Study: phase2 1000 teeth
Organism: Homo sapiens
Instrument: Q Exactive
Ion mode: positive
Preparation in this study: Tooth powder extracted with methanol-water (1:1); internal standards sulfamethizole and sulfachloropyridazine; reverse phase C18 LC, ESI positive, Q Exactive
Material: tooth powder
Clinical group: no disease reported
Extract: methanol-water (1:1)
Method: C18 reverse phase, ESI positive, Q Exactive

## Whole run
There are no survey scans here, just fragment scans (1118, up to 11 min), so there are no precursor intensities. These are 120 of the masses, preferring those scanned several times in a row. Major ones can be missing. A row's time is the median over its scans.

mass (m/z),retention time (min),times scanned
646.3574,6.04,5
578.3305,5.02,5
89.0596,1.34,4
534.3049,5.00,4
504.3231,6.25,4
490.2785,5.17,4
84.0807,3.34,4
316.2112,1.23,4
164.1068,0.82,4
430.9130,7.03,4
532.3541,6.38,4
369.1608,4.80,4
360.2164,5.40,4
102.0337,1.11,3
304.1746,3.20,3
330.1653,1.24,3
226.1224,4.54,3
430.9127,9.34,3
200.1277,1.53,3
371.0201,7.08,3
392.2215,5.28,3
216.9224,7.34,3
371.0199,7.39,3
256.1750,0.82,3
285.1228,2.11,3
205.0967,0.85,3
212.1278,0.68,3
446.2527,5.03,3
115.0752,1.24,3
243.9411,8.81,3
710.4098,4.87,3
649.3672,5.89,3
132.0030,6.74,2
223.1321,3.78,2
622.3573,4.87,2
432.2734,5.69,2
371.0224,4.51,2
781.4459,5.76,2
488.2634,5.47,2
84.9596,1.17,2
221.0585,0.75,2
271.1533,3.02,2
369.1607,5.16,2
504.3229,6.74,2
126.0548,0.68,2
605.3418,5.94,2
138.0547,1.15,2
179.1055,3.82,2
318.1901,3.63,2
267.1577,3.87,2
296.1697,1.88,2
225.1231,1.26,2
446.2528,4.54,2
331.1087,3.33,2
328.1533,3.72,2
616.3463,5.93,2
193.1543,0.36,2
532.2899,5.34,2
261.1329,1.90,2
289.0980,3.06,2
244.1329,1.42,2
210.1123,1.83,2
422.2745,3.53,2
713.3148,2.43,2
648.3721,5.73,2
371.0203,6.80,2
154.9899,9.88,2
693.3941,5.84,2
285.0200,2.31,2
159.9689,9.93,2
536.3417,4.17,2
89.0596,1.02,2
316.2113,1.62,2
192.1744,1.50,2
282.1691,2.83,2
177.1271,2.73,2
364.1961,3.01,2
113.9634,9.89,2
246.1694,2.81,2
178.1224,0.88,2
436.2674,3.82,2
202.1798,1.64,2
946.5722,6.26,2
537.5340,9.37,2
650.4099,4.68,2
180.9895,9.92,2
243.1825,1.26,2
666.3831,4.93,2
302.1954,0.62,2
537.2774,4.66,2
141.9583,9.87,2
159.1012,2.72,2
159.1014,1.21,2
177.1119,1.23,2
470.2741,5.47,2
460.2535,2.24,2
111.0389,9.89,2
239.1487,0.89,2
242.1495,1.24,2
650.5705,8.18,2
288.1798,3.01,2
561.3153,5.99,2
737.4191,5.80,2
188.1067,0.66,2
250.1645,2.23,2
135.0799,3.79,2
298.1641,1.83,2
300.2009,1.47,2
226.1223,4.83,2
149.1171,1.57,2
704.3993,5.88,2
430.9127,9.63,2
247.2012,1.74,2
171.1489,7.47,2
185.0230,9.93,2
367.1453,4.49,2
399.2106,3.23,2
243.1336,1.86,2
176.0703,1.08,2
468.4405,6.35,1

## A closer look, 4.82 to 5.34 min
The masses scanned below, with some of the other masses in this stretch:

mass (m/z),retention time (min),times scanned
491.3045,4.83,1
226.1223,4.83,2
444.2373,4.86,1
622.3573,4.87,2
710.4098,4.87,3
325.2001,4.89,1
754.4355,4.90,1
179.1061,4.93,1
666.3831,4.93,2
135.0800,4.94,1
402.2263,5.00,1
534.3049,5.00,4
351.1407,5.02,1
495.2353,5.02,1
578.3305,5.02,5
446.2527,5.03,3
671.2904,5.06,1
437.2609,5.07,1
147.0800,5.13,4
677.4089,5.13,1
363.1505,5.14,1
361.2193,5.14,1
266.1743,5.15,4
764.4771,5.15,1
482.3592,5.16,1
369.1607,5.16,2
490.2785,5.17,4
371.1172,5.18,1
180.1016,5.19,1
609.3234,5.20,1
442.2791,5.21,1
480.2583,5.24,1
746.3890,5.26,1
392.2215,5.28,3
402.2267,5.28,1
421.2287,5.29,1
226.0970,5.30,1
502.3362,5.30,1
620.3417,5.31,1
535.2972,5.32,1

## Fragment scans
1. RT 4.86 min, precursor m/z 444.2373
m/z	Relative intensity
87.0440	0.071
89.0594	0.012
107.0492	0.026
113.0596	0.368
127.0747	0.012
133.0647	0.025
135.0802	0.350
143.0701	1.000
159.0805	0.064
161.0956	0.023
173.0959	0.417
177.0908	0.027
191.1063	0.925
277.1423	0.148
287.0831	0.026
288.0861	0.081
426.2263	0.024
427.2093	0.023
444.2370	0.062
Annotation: The ion is C25H34NO6+. Confidence 1.00. Likely class: Benzene and substituted derivatives.
Assigned peaks: 87.0440 = C4H7O2+; 113.0596 = C6H9O2+; 135.0802 = C9H11O+; 143.0701 = C7H11O3+; 159.0805 = C11H11O+; 173.0959 = C12H13O+; 191.1063 = C12H15O2+; 277.1423 = C16H21O4+; 288.0861 = C15H14NO5+; 444.2370 = precursor

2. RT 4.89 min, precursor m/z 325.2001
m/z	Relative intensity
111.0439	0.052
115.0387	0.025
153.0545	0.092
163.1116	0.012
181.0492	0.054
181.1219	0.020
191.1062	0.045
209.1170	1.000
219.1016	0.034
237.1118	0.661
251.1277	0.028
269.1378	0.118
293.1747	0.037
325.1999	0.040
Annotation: Tentative composition C18H29O5+. Confidence 0.84.
Assigned peaks: 111.0439 = C6H7O2+; 153.0545 = C8H9O3+; 181.0492 = C9H9O4+; 191.1062 = C12H15O2+; 209.1170 = C12H17O3+; 237.1118 = C13H17O4+ (loss of C5H12O); 269.1378 = C14H21O5+ (loss of C4H8); 325.1999 = precursor

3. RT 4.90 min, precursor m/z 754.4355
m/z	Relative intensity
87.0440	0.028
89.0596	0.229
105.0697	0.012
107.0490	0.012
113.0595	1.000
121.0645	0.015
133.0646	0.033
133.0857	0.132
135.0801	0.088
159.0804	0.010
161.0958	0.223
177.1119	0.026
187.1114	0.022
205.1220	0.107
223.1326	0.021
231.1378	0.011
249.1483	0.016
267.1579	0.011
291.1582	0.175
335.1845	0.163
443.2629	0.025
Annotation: C39H64NO13+; most likely C39H60O13 as [M+NH4]+. No structure assigned. Confidence 0.94.
Assigned peaks: 89.0596 = C4H9O2+; 113.0595 = C6H9O2+; 133.0857 = C6H13O3+; 135.0801 = C9H11O+; 161.0958 = C11H13O+; 205.1220 = C13H17O2+; 291.1582 = C17H23O4+; 335.1845 = C19H27O5+
Ranked candidates for C39H60O13 [M+NH4]+: C=C(C)C(=O)OCCOCCOCCOc1ccc(C(C)(C)c2ccc(OCCOCCOCCOCCOCCOCCOCCO)cc2)cc1 (in silico): 17%; not listed: 83%

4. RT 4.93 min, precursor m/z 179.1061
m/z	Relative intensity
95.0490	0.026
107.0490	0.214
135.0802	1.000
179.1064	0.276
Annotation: The ion is C11H15O2+. Possibly formed in the source. Confidence 0.99.
Assigned peaks: 107.0490 = C7H7O+ (loss of C4H8O); 135.0802 = C9H11O+ (loss of C2H4O); 179.1064 = precursor

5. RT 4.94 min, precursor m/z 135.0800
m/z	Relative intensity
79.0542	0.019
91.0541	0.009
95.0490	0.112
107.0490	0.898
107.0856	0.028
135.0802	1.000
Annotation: The ion is C9H11O+. Confidence 1.00. Likely class: Phenol ethers.
Assigned peaks: 95.0490 = C6H7O+ (loss of C3H4); 107.0490 = C7H7O+ (loss of C2H4); 135.0802 = precursor

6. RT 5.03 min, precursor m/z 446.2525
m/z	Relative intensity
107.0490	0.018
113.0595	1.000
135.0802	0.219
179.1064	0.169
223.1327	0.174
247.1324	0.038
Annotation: The ion is C25H36NO6+. Confidence 1.00. Likely class: Benzene and substituted derivatives.
Assigned peaks: 113.0595 = C6H9O2+; 135.0802 = C9H11O+; 179.1064 = C11H15O2+; 223.1327 = C13H19O3+

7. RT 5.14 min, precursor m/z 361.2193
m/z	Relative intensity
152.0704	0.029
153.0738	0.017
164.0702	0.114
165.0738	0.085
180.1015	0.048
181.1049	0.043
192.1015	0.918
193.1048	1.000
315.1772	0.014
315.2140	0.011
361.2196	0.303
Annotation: Tentative composition C21H30NO4+. The selected precursor is its M+1 isotope peak. Confidence 0.88.

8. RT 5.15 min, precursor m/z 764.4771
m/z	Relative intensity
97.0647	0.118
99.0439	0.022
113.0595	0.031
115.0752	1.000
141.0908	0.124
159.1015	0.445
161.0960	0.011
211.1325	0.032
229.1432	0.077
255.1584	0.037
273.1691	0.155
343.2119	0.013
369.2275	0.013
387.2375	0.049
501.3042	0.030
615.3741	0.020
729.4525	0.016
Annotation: Fragments with one fitting formula: 159.1015 C8H15O3+, 141.0908 C8H13O2+, 115.0752 C6H11O2+, 97.0647 C6H9O+. No confident formula. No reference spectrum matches.

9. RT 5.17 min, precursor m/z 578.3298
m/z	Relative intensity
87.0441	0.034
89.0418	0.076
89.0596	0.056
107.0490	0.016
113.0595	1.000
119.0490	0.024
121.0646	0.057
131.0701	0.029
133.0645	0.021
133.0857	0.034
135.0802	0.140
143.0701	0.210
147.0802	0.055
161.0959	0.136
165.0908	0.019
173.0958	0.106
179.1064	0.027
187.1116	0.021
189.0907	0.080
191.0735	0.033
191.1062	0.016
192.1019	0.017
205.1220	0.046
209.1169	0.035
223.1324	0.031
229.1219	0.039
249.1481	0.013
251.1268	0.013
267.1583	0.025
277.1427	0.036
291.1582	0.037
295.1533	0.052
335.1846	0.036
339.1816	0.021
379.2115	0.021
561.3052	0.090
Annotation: C31H48NO9+; most likely C31H44O9 as [M+NH4]+. No structure assigned. Confidence 0.87.
Assigned peaks: 113.0595 = C6H9O2+; 121.0646 = C8H9O+; 135.0802 = C9H11O+; 143.0701 = C7H11O3+; 147.0802 = C10H11O+; 161.0959 = C11H13O+; 173.0958 = C12H13O+; 189.0907 = C12H13O2+; 205.1220 = C13H17O2+; 295.1533 = C16H23O5+; 561.3052 = C31H45O9+ (loss of NH3)

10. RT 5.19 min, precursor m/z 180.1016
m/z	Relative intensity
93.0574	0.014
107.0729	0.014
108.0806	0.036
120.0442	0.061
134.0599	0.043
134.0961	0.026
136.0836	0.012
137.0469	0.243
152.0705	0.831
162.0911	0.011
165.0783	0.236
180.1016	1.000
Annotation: The ion is C10H14NO2+. Confidence 1.00. Likely class: Benzene and substituted derivatives.
Assigned peaks: 108.0806 = C7H10N+ (loss of C3H4O2); 120.0442 = C7H6NO+ (loss of C3H8O); 134.0599 = C8H8NO+ (loss of C2H6O); 137.0469 = C7H7NO2+•; 152.0705 = C8H10NO2+ (loss of C2H4); 165.0783 = C9H11NO2+•; 180.1016 = precursor

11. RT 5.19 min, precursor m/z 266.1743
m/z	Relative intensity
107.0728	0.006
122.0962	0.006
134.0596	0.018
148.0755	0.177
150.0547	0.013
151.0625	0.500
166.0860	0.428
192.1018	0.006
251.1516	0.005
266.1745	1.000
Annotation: C15H24NO3+; most likely C15H23NO3 as [M+H]+. No structure assigned. Confidence 1.00. Likely class: Benzene and substituted derivatives.
Assigned peaks: 148.0755 = C9H10NO+; 151.0625 = C8H9NO2+•; 166.0860 = C9H12NO2+; 266.1745 = precursor
Ranked candidates for C15H23NO3 [M+H]+: 2-butoxyethyl 4-(dimethylamino)benzoate, CCCCOCCOC(=O)c1ccc(N(C)C)cc1: 46%; 6-hydroxyhexyl 4-(dimethylamino)benzoate, CN(C)c1ccc(C(=O)OCCCCCCO)cc1: 23%; not listed: 31%

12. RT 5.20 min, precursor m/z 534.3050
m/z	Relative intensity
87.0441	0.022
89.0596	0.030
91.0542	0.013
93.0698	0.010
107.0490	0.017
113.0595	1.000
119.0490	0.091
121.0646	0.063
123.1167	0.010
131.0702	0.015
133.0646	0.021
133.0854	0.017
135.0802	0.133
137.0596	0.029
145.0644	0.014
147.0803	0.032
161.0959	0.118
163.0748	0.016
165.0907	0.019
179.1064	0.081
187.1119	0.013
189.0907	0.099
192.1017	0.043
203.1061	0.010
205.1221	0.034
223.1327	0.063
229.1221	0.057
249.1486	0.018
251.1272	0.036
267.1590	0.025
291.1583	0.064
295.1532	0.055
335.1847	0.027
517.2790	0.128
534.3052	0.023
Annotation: Tentative composition C29H44NO8+. Confidence 0.72.
Assigned peaks: 113.0595 = C6H9O2+; 119.0490 = C8H7O+; 121.0646 = C8H9O+; 135.0802 = C9H11O+; 161.0959 = C11H13O+; 179.1064 = C11H15O2+; 189.0907 = C12H13O2+; 192.1017 = C11H14NO2+; 223.1327 = C13H19O3+; 229.1221 = C15H17O2+; 291.1583 = C17H23O4+; 295.1532 = C16H23O5+; 517.2790 = C29H41O8+ (loss of NH3); 534.3052 = precursor

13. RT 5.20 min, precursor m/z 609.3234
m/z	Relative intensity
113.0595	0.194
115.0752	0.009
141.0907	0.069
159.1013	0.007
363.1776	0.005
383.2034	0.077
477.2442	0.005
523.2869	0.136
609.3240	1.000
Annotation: Ranked ion formulas (unconfirmed): C30H50NaO11+, score 0.60. Top candidate: [M+Na]+ of C30H50O11. Assuming C30H50NaO11+: fragment formulas: 523.2869 C26H44NaO9+, 383.2034 C18H32NaO7+, 141.0907 C8H13O2+, 115.0752 C6H11O2+, 113.0595 C6H9O2+. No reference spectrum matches.

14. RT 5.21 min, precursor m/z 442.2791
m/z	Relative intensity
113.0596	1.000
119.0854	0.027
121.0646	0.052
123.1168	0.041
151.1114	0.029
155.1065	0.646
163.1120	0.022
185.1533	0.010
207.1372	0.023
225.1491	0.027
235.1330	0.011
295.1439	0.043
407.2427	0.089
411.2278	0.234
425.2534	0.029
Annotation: Tentative composition C23H40NO7+. Confidence 0.88.
Assigned peaks: 113.0596 = C6H9O2+; 121.0646 = C8H9O+; 123.1168 = C9H15+; 155.1065 = C9H15O2+; 407.2427 = C23H35O6+ (loss of H2O + NH3)

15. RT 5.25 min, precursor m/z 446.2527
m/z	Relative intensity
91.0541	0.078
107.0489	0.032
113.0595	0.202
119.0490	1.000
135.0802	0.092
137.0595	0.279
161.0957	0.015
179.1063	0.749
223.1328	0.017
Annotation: Tentative composition C25H36NO6+. Confidence 0.89. Likely class: Benzene and substituted derivatives.
Assigned peaks: 91.0541 = C7H7+; 113.0595 = C6H9O2+; 119.0490 = C8H7O+; 135.0802 = C9H11O+; 137.0595 = C8H9O2+; 179.1063 = C11H15O2+

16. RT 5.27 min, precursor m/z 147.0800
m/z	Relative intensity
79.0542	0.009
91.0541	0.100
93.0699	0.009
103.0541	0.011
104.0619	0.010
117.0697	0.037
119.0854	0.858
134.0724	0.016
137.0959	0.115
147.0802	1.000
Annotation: The ion is C10H11O+. Confidence 1.00. Likely class: Benzene and substituted derivatives. Possibly formed in the source.
Assigned peaks: 91.0541 = C7H7+ (loss of C3H4O); 117.0697 = C9H9+ (loss of CH2O); 119.0854 = C9H11+ (loss of CO); 147.0802 = precursor

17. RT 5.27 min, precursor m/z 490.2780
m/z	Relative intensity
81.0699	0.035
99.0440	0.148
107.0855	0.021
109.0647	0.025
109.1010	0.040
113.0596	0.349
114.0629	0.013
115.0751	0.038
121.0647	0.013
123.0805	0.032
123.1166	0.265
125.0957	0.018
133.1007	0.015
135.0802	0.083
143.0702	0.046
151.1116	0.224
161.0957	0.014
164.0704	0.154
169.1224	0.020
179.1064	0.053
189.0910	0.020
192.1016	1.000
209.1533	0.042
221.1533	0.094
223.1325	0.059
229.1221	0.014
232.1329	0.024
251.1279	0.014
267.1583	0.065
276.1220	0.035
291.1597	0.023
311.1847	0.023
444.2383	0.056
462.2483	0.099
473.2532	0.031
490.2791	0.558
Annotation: Tentative composition C27H40NO7+. Confidence 0.79.
Assigned peaks: 99.0440 = C5H7O2+; 113.0596 = C6H9O2+; 123.1166 = C9H15+; 135.0802 = C9H11O+; 143.0702 = C7H11O3+; 151.1116 = C10H15O+; 164.0704 = C9H10NO2+; 179.1064 = C11H15O2+; 192.1016 = C11H14NO2+; 209.1533 = C13H21O2+; 221.1533 = C14H21O2+; 223.1325 = C13H19O3+; 267.1583 = C15H23O4+; 444.2383 = C25H34NO6+ (loss of C2H6O); 462.2483 = C25H36NO7+ (loss of C2H4); 490.2791 = precursor

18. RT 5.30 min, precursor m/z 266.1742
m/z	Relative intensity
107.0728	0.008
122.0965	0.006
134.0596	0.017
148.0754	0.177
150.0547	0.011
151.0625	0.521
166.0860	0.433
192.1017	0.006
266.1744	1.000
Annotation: The ion is C15H24NO3+. Confidence 1.00. Likely class: Benzene and substituted derivatives.
Assigned peaks: 148.0754 = C9H10NO+; 151.0625 = C8H9NO2+•; 166.0860 = C9H12NO2+; 266.1744 = precursor

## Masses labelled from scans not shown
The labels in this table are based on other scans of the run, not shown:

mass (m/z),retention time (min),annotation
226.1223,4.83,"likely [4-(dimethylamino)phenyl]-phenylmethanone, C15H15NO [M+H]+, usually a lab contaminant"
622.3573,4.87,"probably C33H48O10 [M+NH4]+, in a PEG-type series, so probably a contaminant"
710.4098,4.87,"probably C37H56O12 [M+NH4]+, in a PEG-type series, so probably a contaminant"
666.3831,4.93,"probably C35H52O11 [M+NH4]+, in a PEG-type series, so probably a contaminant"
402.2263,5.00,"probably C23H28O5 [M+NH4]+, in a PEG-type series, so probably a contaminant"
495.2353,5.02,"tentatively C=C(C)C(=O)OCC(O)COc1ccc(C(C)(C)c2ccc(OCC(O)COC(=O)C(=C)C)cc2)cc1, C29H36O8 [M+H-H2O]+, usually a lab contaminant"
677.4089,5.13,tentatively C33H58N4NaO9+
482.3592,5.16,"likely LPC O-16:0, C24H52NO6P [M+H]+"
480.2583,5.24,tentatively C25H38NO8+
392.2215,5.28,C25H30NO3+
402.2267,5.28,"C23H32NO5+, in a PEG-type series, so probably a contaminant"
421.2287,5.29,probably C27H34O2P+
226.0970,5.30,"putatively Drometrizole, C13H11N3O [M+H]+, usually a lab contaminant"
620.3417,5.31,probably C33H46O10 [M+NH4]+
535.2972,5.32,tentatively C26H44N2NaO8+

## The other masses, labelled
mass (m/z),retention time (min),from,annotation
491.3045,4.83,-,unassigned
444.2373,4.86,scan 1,C25H34NO6+
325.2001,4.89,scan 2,tentatively C18H29O5+
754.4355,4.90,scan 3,"probably C39H60O13 [M+NH4]+, in a PEG-type series, so probably a contaminant"
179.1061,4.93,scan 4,C11H15O2+
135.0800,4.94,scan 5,C9H11O+
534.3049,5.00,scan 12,"tentatively C29H44NO8+, in a PEG-type series, so probably a contaminant"
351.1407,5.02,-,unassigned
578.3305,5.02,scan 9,"probably C31H44O9 [M+NH4]+, in a PEG-type series, so probably a contaminant"
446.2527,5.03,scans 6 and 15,"C25H36NO6+, in a PEG-type series, so probably a contaminant"
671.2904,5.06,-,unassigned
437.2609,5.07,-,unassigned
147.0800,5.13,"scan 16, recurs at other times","C10H11O+ (perhaps background, or a peak's tail)"
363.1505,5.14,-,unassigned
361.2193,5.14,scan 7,perhaps an isotope peak of C21H30NO4+
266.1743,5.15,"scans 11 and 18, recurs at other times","probably C15H23NO3 [M+H]+ (perhaps background, or a peak's tail)"
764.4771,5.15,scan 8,unassigned
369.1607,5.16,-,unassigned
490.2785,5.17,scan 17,"tentatively C27H40NO7+, in a PEG-type series, so probably a contaminant"
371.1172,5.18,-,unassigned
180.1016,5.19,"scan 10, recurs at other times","C10H14NO2+ (perhaps background, or a peak's tail)"
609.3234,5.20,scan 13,unassigned
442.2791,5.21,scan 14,tentatively C23H40NO7+
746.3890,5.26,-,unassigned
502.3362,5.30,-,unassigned